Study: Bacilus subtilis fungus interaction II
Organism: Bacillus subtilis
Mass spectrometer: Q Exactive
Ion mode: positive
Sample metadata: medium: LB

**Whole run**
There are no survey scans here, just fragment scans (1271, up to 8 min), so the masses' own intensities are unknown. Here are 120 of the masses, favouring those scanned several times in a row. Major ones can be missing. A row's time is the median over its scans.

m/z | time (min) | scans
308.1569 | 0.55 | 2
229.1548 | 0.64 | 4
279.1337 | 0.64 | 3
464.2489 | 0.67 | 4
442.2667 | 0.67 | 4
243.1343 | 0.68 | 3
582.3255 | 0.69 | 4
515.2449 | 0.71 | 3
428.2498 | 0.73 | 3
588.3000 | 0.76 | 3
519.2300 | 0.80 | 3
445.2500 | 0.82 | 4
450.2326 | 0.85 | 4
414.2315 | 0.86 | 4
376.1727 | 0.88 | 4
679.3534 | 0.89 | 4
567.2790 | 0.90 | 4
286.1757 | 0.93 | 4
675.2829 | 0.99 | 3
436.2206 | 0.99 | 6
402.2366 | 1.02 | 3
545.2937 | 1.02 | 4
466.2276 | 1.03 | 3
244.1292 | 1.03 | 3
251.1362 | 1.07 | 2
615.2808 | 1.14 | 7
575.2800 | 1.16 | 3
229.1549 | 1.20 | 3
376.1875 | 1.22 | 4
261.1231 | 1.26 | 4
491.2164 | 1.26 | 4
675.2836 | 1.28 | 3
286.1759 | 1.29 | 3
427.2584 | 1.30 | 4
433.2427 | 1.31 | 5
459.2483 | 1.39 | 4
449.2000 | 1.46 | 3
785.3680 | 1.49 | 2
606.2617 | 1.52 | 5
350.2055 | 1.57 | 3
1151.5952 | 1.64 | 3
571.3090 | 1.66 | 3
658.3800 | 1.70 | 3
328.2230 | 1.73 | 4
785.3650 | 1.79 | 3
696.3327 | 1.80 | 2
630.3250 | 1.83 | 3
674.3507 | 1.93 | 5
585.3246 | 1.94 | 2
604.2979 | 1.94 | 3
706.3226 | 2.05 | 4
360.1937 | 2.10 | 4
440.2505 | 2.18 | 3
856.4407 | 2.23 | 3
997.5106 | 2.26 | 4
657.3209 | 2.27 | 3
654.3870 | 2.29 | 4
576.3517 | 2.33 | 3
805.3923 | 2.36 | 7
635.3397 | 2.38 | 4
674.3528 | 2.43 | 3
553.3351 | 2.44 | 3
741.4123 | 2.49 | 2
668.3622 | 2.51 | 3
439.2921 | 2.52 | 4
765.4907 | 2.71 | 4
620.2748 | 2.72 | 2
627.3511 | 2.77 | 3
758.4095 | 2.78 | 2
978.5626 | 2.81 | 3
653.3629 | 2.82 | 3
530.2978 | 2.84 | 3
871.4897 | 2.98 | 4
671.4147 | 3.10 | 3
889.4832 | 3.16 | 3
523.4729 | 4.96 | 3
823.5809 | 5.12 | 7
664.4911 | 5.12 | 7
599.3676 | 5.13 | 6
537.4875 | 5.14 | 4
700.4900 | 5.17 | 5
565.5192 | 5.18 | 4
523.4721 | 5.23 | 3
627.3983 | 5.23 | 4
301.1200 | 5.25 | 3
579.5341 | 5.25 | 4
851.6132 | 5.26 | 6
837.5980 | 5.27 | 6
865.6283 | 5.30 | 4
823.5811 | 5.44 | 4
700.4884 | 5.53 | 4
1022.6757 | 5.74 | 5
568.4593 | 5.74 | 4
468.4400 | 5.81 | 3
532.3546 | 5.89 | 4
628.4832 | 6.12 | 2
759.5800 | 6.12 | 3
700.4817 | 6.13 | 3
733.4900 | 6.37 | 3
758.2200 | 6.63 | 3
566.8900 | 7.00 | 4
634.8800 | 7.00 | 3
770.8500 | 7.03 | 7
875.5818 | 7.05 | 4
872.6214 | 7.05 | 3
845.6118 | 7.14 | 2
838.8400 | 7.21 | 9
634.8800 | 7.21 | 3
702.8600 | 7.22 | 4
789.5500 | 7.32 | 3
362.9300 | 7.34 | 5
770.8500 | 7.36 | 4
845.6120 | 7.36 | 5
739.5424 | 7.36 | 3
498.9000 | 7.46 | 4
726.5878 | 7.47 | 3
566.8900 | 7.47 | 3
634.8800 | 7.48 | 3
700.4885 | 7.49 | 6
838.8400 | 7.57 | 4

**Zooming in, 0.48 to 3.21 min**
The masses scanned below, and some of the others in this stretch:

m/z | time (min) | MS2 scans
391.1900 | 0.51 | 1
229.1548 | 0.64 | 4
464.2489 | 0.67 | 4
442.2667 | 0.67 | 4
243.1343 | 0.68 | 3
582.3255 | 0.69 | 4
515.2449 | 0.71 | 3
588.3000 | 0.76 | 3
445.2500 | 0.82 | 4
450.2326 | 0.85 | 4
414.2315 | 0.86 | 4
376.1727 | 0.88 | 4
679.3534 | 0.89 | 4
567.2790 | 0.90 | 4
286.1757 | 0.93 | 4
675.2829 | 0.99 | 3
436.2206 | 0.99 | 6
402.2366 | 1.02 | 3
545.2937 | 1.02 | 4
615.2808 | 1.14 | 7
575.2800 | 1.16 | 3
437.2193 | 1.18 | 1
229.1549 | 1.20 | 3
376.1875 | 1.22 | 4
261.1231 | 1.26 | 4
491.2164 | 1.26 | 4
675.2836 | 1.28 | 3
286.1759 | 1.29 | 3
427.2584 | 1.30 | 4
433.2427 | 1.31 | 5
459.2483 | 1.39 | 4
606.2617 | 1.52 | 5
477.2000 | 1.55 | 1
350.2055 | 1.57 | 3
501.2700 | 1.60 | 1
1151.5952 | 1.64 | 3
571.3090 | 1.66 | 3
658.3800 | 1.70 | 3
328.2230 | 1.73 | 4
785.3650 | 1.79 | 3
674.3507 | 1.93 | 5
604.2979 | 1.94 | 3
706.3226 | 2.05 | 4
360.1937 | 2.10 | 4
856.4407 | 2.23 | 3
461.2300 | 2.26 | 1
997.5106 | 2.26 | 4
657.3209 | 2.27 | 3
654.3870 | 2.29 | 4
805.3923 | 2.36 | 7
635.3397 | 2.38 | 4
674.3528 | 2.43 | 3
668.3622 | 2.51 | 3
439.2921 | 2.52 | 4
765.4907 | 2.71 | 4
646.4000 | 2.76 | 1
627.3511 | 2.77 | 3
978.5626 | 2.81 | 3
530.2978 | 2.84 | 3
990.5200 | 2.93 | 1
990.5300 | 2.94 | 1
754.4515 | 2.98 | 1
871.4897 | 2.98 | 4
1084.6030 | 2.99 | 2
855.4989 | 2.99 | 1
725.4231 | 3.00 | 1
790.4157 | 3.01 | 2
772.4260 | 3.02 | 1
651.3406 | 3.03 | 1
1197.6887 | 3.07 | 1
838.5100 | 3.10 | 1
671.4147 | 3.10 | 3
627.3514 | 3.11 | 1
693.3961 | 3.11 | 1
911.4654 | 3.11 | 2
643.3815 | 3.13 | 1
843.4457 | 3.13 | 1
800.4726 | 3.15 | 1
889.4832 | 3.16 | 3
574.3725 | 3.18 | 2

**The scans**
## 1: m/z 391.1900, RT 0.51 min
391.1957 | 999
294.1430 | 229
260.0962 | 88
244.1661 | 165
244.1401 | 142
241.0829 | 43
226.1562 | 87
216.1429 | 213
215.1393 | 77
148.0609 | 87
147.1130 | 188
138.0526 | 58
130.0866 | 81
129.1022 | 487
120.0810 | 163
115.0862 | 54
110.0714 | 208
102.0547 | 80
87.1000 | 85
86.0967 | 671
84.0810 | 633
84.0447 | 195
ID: Ion formula probably C16H28N3O8+. What was isolated is the M+1 isotope of that ion. (p = 0.56)

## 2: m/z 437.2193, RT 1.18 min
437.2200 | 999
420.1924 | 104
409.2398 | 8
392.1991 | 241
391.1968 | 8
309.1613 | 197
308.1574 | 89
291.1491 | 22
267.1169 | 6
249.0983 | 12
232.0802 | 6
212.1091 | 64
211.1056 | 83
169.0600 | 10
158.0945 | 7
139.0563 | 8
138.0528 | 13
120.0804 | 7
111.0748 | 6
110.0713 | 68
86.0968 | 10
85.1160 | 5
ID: Neutral losses: NH3 to 420.1924, CH3NO to 392.1991. Low-mass fragments fit 110.0713 C5H8N3+. Candidate ion formulas, none certain: C19H34N4NaO4S+, score 0.21. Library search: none.

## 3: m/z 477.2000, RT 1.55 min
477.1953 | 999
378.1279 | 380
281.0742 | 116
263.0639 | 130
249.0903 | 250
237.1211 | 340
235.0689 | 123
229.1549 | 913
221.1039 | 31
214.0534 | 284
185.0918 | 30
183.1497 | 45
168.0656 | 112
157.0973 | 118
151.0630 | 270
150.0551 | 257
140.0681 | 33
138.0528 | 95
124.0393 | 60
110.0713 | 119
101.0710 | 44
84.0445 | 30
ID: Low-mass fragments fit 168.0656 C8H10NO3+, 157.0973 C7H13N2O2+, 124.0393 C6H6NO2+, 110.0713 C5H8N3+. No confident formula. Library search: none.

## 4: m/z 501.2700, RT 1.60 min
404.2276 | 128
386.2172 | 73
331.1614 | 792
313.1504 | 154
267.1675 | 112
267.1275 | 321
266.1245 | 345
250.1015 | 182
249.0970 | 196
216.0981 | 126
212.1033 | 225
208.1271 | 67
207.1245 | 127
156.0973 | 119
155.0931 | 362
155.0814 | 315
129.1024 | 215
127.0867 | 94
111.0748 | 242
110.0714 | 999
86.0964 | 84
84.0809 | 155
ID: Low-mass fragments fit 155.0931 C6H11N4O+, 129.1024 C6H13N2O+, 127.0867 C6H11N2O+, 110.0714 C5H8N3+, 86.0964 C5H12N+, 84.0809 C5H10N+. No confident formula. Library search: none.

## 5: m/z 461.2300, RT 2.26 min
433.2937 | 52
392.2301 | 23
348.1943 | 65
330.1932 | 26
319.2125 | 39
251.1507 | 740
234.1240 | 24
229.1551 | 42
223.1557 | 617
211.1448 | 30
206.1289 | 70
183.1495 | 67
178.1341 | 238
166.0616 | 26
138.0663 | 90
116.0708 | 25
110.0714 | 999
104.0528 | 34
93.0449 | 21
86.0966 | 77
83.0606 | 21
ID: Low-mass fragments fit 138.0663 C6H8N3O+, 110.0714 C5H8N3+, 86.0966 C5H12N+. Candidate ion formulas, none certain: C25H29N6O3+, score 0.18. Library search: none.

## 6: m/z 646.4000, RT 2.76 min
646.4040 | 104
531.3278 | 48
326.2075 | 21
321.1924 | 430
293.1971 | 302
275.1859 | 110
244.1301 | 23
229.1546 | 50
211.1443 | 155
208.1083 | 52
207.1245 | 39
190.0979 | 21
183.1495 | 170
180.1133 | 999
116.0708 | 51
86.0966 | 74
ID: Low-mass fragments fit 116.0708 C5H10NO2+, 86.0966 C5H12N+. No confident formula. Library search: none.

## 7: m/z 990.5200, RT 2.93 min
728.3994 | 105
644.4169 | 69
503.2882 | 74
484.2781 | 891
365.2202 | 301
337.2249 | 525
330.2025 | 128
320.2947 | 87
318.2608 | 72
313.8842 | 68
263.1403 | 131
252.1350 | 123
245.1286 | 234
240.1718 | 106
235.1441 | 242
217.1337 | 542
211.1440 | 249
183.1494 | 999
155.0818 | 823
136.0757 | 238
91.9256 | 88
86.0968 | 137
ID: Low-mass fragments fit 155.0818 C7H11N2O2+, 136.0757 C8H10NO+, 86.0968 C5H12N+. No confident formula. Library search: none.

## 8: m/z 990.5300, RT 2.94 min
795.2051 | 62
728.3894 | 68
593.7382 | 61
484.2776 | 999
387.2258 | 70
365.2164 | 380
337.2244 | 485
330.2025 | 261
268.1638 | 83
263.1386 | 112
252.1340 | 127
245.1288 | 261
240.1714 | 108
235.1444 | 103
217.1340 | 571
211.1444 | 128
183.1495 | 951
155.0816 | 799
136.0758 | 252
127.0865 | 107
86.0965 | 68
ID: C50H72N9O12+; most likely C50H71N9O12 as [M+H]+. No structure assigned. (p = 0.81).
Fragment ions: 365.2164: C17H33O8+; 337.2244: C17H29N4O3+; 268.1638: C9H18N9O+; 263.1386: C14H19N2O3+; 252.1340: C12H18N3O3+; 245.1288: C14H17N2O2+; 240.1714: C12H22N3O2+; 235.1444: C13H19N2O2+; 217.1340: C13H17N2O+; 211.1444: C11H19N2O2+; 183.1495: C10H19N2O+; 155.0816: C7H11N2O2+; 136.0758: C8H10NO+; 127.0865: C6H11N2O+; 86.0965: C5H12N+

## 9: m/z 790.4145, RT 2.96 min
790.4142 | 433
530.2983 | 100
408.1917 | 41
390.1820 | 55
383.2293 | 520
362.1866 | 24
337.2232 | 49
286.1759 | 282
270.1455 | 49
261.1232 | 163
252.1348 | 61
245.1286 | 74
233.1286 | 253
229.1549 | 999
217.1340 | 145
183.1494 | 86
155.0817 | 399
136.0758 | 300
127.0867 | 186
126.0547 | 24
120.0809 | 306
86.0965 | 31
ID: [M+H]+ of C41H55N7O9; probably CCC(C)C(NC(=O)C1CCCN1C(=O)CNC(=O)C1CCCN1C(=O)C(Cc1ccccc1)NC(=O)C1CCCN1C(=O)C(N)Cc1ccc(O)cc1)C(=O)O or a near isomer. (p = 0.72).
Fragment ions: 790.4142: C41H56N7O9+ precursor; 530.2983: C27H40N5O6+; 390.1820: C23H24N3O3+; 286.1759: C13H24N3O4+; 261.1232: C14H17N2O3+; 252.1348: C12H18N3O3+; 245.1286: C14H17N2O2+; 233.1286: C13H17N2O2+; 229.1549: C11H21N2O3+; 217.1340: C13H17N2O+; 183.1494: C10H19N2O+; 155.0817: C7H11N2O2+; 136.0758: C8H10NO+; 127.0867: C6H11N2O+; 120.0809: C8H10N+

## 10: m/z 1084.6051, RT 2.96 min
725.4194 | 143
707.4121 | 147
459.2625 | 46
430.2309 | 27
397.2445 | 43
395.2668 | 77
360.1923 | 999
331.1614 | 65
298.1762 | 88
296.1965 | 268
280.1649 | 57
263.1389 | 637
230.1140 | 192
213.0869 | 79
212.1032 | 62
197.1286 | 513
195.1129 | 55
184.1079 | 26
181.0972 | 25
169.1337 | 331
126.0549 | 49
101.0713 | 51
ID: Tentatively CC(C)C(NC(=O)C(NC(=O)C1CCCN1C(=O)C(NC(=O)C(CCC(N)=O)NC(=O)C(N)C(C)O)C(C)O)C(C)C)C(=O)NC(C(=O)N1CCCC1C(=O)N1CCCC1C(=O)NC(Cc1ccccc1)C(=O)O)C(C)C or a related isomer (C52H81N11O14, [M+H]+). (p = 0.51). Class: Carboxylic acids and derivatives.
Structure candidates for C52H81N11O14 [M+H]+, most likely first: CC(C)C(NC(=O)C(NC(=O)C1CCCN1C(=O)C(NC(=O)C(CCC(N)=O)NC(=O)C(N)C(C)O)C(C)O)C(C)C)C(=O)NC(C(=O)N1CCCC1C(=O)N1CCCC1C(=O)NC(Cc1ccccc1)C(=O)O)C(C)C, p=35%; other, p=65%
Fragment ions: 298.1762: C14H24N3O4+; 296.1965: C15H26N3O3+; 280.1649: C14H22N3O3+; 263.1389: C14H19N2O3+; 230.1140: C9H16N3O4+; 213.0869: C9H13N2O4+; 212.1032: C9H14N3O3+; 197.1286: C10H17N2O2+; 195.1129: C10H15N2O2+; 169.1337: C9H17N2O+; 126.0549: C6H8NO2+; 101.0713: C4H9N2O+

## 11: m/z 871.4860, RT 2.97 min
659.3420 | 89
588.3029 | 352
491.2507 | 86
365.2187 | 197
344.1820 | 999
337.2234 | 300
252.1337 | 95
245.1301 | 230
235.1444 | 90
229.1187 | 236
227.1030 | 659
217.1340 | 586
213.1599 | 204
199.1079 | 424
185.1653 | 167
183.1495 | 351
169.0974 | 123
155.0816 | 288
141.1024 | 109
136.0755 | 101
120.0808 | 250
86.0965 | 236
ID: Low-mass fragments fit 169.0974 C8H13N2O2+, 155.0816 C7H11N2O2+, 141.1024 C7H13N2O+, 120.0808 C8H10N+, 86.0965 C5H12N+. No confident formula. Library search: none.

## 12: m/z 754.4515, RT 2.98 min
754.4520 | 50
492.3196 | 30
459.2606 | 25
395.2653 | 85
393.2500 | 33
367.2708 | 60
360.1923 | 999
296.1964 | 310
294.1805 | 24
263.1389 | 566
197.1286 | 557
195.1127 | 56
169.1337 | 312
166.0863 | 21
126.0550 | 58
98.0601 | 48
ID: C39H60N7O8+; most likely C39H59N7O8 as [M+H]+. No structure assigned. (p = 0.88). Class: Polypeptides.
Structure candidates for C39H59N7O8 [M+H]+, most likely first: CC(C)C(N)C(=O)N1CCCC1C(=O)NC(C(=O)NC(C(=O)N1CCCC1C(=O)N1CCCC1C(=O)NC(Cc1ccccc1)C(=O)O)C(C)C)C(C)C (in silico), p=12%; other, p=88%
Fragment ions: 754.4520: C39H60N7O8+ precursor; 296.1964: C15H26N3O3+; 263.1389: C14H19N2O3+; 197.1286: C10H17N2O2+; 195.1127: C10H15N2O2+; 169.1337: C9H17N2O+; 126.0550: C6H8NO2+; 98.0601: C5H8NO+

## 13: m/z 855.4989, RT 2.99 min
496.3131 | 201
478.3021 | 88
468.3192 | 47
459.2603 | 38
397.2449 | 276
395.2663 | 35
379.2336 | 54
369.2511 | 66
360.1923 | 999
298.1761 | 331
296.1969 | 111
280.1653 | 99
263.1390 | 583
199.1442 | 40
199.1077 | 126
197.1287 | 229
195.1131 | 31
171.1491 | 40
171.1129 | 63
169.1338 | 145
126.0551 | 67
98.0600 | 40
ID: Tentatively CC(C)C(NC(=O)C(NC(=O)C1CCCN1C(=O)C(N)C(C)O)C(C)C)C(=O)NC(C(=O)N1CCCC1C(=O)N1CCCC1C(=O)NC(Cc1ccccc1)C(=O)O)C(C)C or a related isomer (C43H66N8O10, [M+H]+). (p = 0.64). Class: Polypeptides.
Fragment ions: 298.1761: C14H24N3O4+; 296.1969: C15H26N3O3+; 280.1653: C14H22N3O3+; 263.1390: C14H19N2O3+; 199.1442: C10H19N2O2+; 199.1077: C9H15N2O3+; 197.1287: C10H17N2O2+; 171.1491: C9H19N2O+; 171.1129: C8H15N2O2+; 169.1338: C9H17N2O+; 126.0551: C6H8NO2+; 98.0600: C5H8NO+

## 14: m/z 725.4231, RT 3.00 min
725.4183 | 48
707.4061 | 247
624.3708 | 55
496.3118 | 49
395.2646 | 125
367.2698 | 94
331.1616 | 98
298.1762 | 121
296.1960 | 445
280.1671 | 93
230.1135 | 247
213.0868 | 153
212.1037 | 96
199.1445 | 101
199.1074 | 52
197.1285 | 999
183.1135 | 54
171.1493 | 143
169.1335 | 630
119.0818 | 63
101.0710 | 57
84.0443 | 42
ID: C33H57N8O10+; most likely C33H56N8O10 as [M+H]+. No structure assigned. (p = 0.81). Class: Carboxylic acids and derivatives.
Fragment ions: 725.4183: C33H57N8O10+ precursor; 624.3708: C29H50N7O8+; 298.1762: C14H24N3O4+; 230.1135: C9H16N3O4+; 213.0868: C9H13N2O4+; 212.1037: C9H14N3O3+; 199.1445: C10H19N2O2+; 199.1074: C9H15N2O3+; 197.1285: C10H17N2O2+; 183.1135: C9H15N2O2+; 171.1493: C9H19N2O+; 169.1335: C9H17N2O+; 119.0818: C4H11N2O2+; 101.0710: C4H9N2O+; 84.0443: C4H6NO+

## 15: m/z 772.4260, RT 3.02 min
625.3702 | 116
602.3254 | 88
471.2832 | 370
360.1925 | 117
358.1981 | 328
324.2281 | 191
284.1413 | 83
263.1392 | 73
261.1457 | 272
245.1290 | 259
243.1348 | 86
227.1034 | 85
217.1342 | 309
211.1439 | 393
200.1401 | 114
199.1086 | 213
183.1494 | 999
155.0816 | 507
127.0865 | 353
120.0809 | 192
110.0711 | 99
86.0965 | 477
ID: Ion formula probably C38H58N7O10+. (p = 0.65).
Fragment ions: 602.3254: C35H44N3O6+; 324.2281: C17H30N3O3+; 263.1392: C14H19N2O3+; 245.1290: C14H17N2O2+; 217.1342: C13H17N2O+; 211.1439: C11H19N2O2+; 200.1401: C9H18N3O2+; 199.1086: C9H15N2O3+; 183.1494: C10H19N2O+; 155.0816: C7H11N2O2+; 127.0865: C6H11N2O+; 120.0809: C8H10N+; 110.0711: C5H8N3+; 86.0965: C5H12N+

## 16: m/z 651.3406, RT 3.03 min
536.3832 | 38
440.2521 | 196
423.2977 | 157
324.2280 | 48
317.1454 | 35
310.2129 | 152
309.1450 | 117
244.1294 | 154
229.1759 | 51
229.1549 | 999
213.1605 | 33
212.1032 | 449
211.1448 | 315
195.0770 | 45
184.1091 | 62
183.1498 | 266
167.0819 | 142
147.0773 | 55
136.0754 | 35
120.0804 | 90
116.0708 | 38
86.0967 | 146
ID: Low-mass fragments fit 167.0819 C8H11N2O2+, 120.0804 C8H10N+, 86.0967 C5H12N+. No confident formula. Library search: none.

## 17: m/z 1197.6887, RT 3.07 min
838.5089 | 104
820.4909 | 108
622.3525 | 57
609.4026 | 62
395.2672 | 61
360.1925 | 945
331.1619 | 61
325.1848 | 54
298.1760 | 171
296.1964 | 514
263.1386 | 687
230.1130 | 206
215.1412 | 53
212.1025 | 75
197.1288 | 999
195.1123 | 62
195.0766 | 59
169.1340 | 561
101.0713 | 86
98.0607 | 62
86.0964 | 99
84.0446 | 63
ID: Low-mass fragments fit 169.1340 C9H17N2O+, 101.0713 C4H9N2O+, 98.0607 C5H8NO+, 86.0964 C5H12N+, 84.0446 C4H6NO+. No confident formula. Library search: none.

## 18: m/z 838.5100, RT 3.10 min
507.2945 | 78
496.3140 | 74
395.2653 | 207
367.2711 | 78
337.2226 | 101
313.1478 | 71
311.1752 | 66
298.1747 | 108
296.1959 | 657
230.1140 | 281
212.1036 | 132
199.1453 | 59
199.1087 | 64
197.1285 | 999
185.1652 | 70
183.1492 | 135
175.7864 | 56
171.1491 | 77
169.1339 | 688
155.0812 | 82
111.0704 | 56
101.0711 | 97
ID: Low-mass fragments fit 169.1339 C9H17N2O+, 101.0711 C4H9N2O+. No confident formula. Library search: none.

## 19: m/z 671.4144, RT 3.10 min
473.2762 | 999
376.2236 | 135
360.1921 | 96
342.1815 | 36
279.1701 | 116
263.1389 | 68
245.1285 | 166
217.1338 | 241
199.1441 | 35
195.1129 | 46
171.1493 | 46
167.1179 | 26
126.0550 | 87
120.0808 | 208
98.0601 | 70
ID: Tentatively CC(C)CC(NC(=O)C(Cc1ccccc1)NC(=O)C1CCCN1C(=O)C1CCCN1C(=O)C(NC(=O)C(N)C(C)C)C(C)C)C(=O)O or a related isomer (C35H54N6O7, [M+H]+). (p = 0.56). Class: Polypeptides.
Fragment ions: 473.2762: C25H37N4O5+; 376.2236: C20H30N3O4+; 360.1921: C19H26N3O4+; 279.1701: C15H23N2O3+; 263.1389: C14H19N2O3+; 245.1285: C14H17N2O2+; 217.1338: C13H17N2O+; 195.1129: C10H15N2O2+; 171.1493: C9H19N2O+; 126.0550: C6H8NO2+; 120.0808: C8H10N+; 98.0601: C5H8NO+

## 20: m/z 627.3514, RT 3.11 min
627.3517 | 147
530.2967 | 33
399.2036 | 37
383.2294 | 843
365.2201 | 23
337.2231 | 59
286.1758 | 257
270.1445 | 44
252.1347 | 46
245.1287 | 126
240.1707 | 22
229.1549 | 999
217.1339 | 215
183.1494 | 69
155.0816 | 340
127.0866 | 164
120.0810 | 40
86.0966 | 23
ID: [M+H]+ of C32H46N6O7; probably Isoleucine, L-prolyl-phenylalanyl-prolylglycyl-prolyl-, CCC(C)C(NC(=O)C1CCCN1C(=O)CNC(=O)C1CCCN1C(=O)C(Cc1ccccc1)NC(=O)C1CCCN1)C(=O)O or a near isomer. (p = 0.72). Class: Polypeptides.
Fragment ions: 627.3517: C32H47N6O7+ precursor; 383.2294: C18H31N4O5+; 286.1758: C13H24N3O4+; 270.1445: C12H20N3O4+; 252.1347: C12H18N3O3+; 245.1287: C14H17N2O2+; 229.1549: C11H21N2O3+; 217.1339: C13H17N2O+; 183.1494: C10H19N2O+; 155.0816: C7H11N2O2+; 127.0866: C6H11N2O+; 120.0810: C8H10N+

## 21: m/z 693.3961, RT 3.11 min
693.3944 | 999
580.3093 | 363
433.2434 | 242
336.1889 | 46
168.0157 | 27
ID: Comes out with scan 19, and the two masses fit one molecule, C35H54N6O7, as [M+H]+ there and [M+Na]+ here. The ion is then C35H54N6NaO7+.
Structure candidates for C35H54N6O7 [M+Na]+, most likely first: CC(C)CC(NC(=O)C(Cc1ccccc1)NC(=O)C1CCCN1C(=O)C1CCCN1C(=O)C(NC(=O)C(N)C(C)C)C(C)C)C(=O)O, p=36%; CCC(C)C(NC(=O)C(Cc1ccccc1)NC(=O)C1CCCN1C(=O)C1CCCN1C(=O)C(NC(=O)C(N)C(C)C)C(C)C)C(=O)O (in silico), p=4%; other, p=60%
Fragment ions: 693.3944: C35H54N6NaO7+ precursor; 580.3093: C29H43N5NaO6+

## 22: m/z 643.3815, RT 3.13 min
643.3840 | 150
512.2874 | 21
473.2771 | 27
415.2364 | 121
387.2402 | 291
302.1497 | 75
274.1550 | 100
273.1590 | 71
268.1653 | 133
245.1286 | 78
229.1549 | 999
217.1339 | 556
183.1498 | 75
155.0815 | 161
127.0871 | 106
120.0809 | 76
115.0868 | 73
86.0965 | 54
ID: Tentatively CCC(C)C(NC(=O)C1CCCN1C(=O)C(Cc1ccccc1)NC(=O)C1CCCN1C(=O)CN)C(=O)NC(CC(C)C)C(=O)O or a related isomer (C33H50N6O7, [M+H]+). (p = 0.51).
Fragment ions: 643.3840: C33H51N6O7+ precursor; 415.2364: C24H33NO5+•; 387.2402: C21H31N4O3+; 302.1497: C16H20N3O3+; 274.1550: C15H20N3O2+; 268.1653: C13H22N3O3+; 245.1286: C14H17N2O2+; 229.1549: C11H21N2O3+; 217.1339: C13H17N2O+; 183.1498: C10H19N2O+; 155.0815: C7H11N2O2+; 127.0871: C6H11N2O+; 120.0809: C8H10N+; 115.0868: C5H11N2O+; 86.0965: C5H12N+

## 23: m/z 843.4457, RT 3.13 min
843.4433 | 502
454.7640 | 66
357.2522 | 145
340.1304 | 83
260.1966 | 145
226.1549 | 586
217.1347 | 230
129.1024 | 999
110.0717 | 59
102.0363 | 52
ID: Ion formula probably C41H63N8O9S+. (p = 0.76).
Fragment ions: 843.4433: C41H63N8O9S+ precursor; 357.2522: C18H29N8+; 260.1966: C12H26N3O3+; 226.1549: C11H20N3O2+; 217.1347: C13H17N2O+; 129.1024: C6H13N2O+; 110.0717: C5H8N3+; 102.0363: C4H8NS+

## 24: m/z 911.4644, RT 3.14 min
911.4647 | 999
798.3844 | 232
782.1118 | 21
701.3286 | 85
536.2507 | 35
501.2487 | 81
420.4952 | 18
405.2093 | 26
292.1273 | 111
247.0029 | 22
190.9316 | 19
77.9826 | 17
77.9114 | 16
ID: Tentatively CCC(C)C(NC(=O)C1CCCN1C(=O)CNC(=O)C1CCCN1C(=O)C(Cc1ccccc1)NC(=O)C1CCCN1C(=O)C(Cc1ccc(O)cc1)NC(=O)C(N)C(C)C)C(=O)O or a related isomer (C46H64N8O10, [M+Na]+). (p = 0.54) Class: Carboxylic acids and derivatives.

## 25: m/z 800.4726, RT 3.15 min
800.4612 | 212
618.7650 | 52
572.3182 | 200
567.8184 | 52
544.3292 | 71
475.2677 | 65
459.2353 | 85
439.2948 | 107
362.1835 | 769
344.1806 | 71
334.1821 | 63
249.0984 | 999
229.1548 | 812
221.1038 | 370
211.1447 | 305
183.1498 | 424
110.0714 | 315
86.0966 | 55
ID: Ion formula probably C40H63N8O9+. What was isolated is the M+1 isotope of that ion. (p = 0.58)

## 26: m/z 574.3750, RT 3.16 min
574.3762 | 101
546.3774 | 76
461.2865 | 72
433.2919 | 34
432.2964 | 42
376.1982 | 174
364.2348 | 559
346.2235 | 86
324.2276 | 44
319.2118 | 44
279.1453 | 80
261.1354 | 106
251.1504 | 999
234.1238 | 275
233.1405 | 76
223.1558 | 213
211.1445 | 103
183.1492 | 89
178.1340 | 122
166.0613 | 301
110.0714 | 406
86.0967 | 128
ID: C29H48N7O5+; most likely C29H47N7O5 as [M+H]+. No structure assigned. (p = 0.90). Class: Carboxylic acids and derivatives.
Fragment ions: 574.3762: C29H48N7O5+ precursor; 546.3774: C28H48N7O4+; 461.2865: C23H37N6O4+; 432.2964: C23H38N5O3+; 376.1982: C18H26N5O4+; 364.2348: C18H30N5O3+; 346.2235: C18H28N5O2+; 324.2276: C17H30N3O3+; 279.1453: C13H19N4O3+; 261.1354: C13H17N4O2+; 251.1504: C12H19N4O2+; 234.1238: C12H16N3O2+; 233.1405: C12H17N4O+; 223.1558: C11H19N4O+; 211.1445: C11H19N2O2+; 183.1492: C10H19N2O+; 178.1340: C10H16N3+; 166.0613: C7H8N3O2+; 110.0714: C5H8N3+; 86.0967: C5H12N+

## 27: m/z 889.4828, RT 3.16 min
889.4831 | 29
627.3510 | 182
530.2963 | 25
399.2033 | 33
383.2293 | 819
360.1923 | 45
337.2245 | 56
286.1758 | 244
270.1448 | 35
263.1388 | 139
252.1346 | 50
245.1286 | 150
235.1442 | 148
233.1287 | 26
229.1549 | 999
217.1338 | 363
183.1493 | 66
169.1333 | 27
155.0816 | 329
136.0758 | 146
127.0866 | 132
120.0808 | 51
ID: Comes out with scan 24, and together they fit one molecule, C46H64N8O10, as [M+Na]+ there and [M+H]+ here. Tentatively CCC(C)C(NC(=O)C1CCCN1C(=O)CNC(=O)C1CCCN1C(=O)C(Cc1ccccc1)NC(=O)C1CCCN1C(=O)C(Cc1ccc(O)cc1)NC(=O)C(N)C(C)C)C(=O)O or a related isomer (C46H64N8O10, [M+H]+). (p = 0.51). Class: Carboxylic acids and derivatives.
Structure candidates for C46H64N8O10 [M+H]+, most likely first: CCC(C)C(NC(=O)C1CCCN1C(=O)CNC(=O)C1CCCN1C(=O)C(Cc1ccccc1)NC(=O)C1CCCN1C(=O)C(Cc1ccc(O)cc1)NC(=O)C(N)C(C)C)C(=O)O, p=37%; CCC(C)C(NC(=O)C1CCCN1C(=O)CNC(=O)C1CCCN1C(=O)C(Cc1ccccc1)NC(=O)C1CCCN1C(=O)C(NC(=O)C(N)Cc1ccc(O)cc1)C(C)C)C(=O)O (in silico), p=3%; other, p=60%
Fragment ions: 889.4831: C46H65N8O10+ precursor; 337.2245: C17H29N4O3+; 286.1758: C13H24N3O4+; 263.1388: C14H19N2O3+; 252.1346: C12H18N3O3+; 245.1286: C14H17N2O2+; 235.1442: C13H19N2O2+; 229.1549: C11H21N2O3+; 217.1338: C13H17N2O+; 183.1493: C10H19N2O+; 155.0816: C7H11N2O2+; 136.0758: C8H10NO+; 127.0866: C6H11N2O+; 120.0808: C8H10N+

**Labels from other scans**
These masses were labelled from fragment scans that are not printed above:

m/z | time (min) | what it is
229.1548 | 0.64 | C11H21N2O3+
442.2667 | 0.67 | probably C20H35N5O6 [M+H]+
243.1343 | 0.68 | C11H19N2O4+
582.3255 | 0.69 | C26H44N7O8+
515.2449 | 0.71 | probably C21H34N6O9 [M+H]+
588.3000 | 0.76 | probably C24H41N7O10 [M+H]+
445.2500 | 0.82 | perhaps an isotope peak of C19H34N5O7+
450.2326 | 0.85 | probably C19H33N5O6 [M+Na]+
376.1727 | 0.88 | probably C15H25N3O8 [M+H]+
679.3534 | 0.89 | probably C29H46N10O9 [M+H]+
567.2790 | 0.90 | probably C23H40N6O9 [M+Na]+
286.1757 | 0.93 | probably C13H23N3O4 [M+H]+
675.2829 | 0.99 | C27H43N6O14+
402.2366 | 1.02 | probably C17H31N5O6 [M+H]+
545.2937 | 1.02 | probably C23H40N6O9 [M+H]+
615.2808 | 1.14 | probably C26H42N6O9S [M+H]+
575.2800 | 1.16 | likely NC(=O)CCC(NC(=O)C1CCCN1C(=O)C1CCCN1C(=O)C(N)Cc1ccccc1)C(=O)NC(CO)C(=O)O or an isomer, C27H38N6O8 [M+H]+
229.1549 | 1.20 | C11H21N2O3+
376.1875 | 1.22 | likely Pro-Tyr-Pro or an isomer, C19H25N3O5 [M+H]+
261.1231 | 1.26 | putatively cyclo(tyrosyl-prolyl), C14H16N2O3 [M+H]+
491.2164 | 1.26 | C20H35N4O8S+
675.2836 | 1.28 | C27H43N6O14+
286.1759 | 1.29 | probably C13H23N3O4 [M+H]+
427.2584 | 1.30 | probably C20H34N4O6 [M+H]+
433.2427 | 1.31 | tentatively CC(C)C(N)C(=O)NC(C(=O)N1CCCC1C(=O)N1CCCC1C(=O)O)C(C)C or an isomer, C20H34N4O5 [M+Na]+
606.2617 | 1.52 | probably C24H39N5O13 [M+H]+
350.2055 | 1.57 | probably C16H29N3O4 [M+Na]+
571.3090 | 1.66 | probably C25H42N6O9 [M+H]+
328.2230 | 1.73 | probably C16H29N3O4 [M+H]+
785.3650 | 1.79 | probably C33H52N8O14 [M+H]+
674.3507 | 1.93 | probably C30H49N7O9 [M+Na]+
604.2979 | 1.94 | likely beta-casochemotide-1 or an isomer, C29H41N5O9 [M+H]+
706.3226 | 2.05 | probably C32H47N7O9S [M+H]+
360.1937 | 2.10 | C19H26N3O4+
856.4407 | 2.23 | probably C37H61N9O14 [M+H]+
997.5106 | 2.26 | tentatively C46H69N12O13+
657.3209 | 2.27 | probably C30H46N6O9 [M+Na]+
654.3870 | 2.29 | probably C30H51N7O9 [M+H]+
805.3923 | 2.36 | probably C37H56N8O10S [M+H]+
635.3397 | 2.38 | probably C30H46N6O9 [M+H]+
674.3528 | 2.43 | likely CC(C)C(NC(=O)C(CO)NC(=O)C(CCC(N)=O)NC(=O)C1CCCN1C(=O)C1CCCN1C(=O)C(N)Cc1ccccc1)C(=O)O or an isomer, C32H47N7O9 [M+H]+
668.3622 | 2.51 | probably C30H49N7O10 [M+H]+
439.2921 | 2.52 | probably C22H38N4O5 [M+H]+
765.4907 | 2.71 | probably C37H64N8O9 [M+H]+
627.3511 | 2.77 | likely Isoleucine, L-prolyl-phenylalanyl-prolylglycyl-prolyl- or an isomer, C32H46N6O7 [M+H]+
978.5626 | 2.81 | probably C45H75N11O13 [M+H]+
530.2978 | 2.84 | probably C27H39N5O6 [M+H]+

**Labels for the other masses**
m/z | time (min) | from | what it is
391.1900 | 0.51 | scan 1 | perhaps an isotope peak of C16H28N3O8+
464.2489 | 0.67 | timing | probably [M+Na]+ of the molecule that gives 442.2667 (C20H35N5O6)
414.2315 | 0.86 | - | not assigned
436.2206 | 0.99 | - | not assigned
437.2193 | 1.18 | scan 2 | not assigned
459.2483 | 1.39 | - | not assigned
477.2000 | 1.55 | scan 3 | not assigned
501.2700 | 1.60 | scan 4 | not assigned
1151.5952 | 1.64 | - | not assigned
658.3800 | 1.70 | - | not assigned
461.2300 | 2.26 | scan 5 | not assigned
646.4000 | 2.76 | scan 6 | not assigned
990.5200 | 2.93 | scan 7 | not assigned
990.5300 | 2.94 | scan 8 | probably C50H71N9O12 [M+H]+
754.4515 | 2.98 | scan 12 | probably C39H59N7O8 [M+H]+
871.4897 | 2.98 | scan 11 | not assigned
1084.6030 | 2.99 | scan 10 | tentatively CC(C)C(NC(=O)C(NC(=O)C1CCCN1C(=O)C(NC(=O)C(CCC(N)=O)NC(=O)C(N)C(C)O)C(C)O)C(C)C)C(=O)NC(C(=O)N1CCCC1C(=O)N1CCCC1C(=O)NC(Cc1ccccc1)C(=O)O)C(C)C or an isomer, C52H81N11O14 [M+H]+
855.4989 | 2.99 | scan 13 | tentatively CC(C)C(NC(=O)C(NC(=O)C1CCCN1C(=O)C(N)C(C)O)C(C)C)C(=O)NC(C(=O)N1CCCC1C(=O)N1CCCC1C(=O)NC(Cc1ccccc1)C(=O)O)C(C)C or an isomer, C43H66N8O10 [M+H]+
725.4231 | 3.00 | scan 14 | probably C33H56N8O10 [M+H]+
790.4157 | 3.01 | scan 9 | likely CCC(C)C(NC(=O)C1CCCN1C(=O)CNC(=O)C1CCCN1C(=O)C(Cc1ccccc1)NC(=O)C1CCCN1C(=O)C(N)Cc1ccc(O)cc1)C(=O)O or an isomer, C41H55N7O9 [M+H]+
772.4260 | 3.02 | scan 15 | tentatively C38H58N7O10+
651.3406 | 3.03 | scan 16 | not assigned
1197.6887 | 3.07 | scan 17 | not assigned
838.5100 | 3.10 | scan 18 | not assigned
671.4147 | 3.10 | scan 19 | tentatively CC(C)CC(NC(=O)C(Cc1ccccc1)NC(=O)C1CCCN1C(=O)C1CCCN1C(=O)C(NC(=O)C(N)C(C)C)C(C)C)C(=O)O or an isomer, C35H54N6O7 [M+H]+
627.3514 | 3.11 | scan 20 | likely Isoleucine, L-prolyl-phenylalanyl-prolylglycyl-prolyl- or an isomer, C32H46N6O7 [M+H]+
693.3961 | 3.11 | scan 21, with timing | probably [M+Na]+ of the molecule that gives 671.4147 (C35H54N6O7)
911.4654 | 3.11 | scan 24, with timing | probably [M+Na]+ of the molecule that gives 889.4832 (C46H64N8O10)
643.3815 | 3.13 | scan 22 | tentatively CCC(C)C(NC(=O)C1CCCN1C(=O)C(Cc1ccccc1)NC(=O)C1CCCN1C(=O)CN)C(=O)NC(CC(C)C)C(=O)O or an isomer, C33H50N6O7 [M+H]+
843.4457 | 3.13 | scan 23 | tentatively C41H63N8O9S+
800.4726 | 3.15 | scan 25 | perhaps an isotope peak of C40H63N8O9+
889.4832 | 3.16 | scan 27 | tentatively CCC(C)C(NC(=O)C1CCCN1C(=O)CNC(=O)C1CCCN1C(=O)C(Cc1ccccc1)NC(=O)C1CCCN1C(=O)C(Cc1ccc(O)cc1)NC(=O)C(N)C(C)C)C(=O)O or an isomer, C46H64N8O10 [M+H]+
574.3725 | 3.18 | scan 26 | probably C29H47N7O5 [M+H]+

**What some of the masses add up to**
- At 0.67 min, 2 masses probably come from one molecule, C20H35N5O6: 442.2667 [M+H]+ and 464.2489 [M+Na]+.
- At 3.10 min, 2 masses probably come from one molecule, tentatively CC(C)CC(NC(=O)C(Cc1ccccc1)NC(=O)C1CCCN1C(=O)C1CCCN1C(=O)C(NC(=O)C(N)C(C)C)C(C)C)C(=O)O or an isomer (C35H54N6O7): 671.4147 [M+H]+ and 693.3961 [M+Na]+.
- At 3.16 min, 2 masses probably come from one molecule, tentatively CCC(C)C(NC(=O)C1CCCN1C(=O)CNC(=O)C1CCCN1C(=O)C(Cc1ccccc1)NC(=O)C1CCCN1C(=O)C(Cc1ccc(O)cc1)NC(=O)C(N)C(C)C)C(=O)O or an isomer (C46H64N8O10): 889.4832 [M+H]+ and 911.4654 [M+Na]+.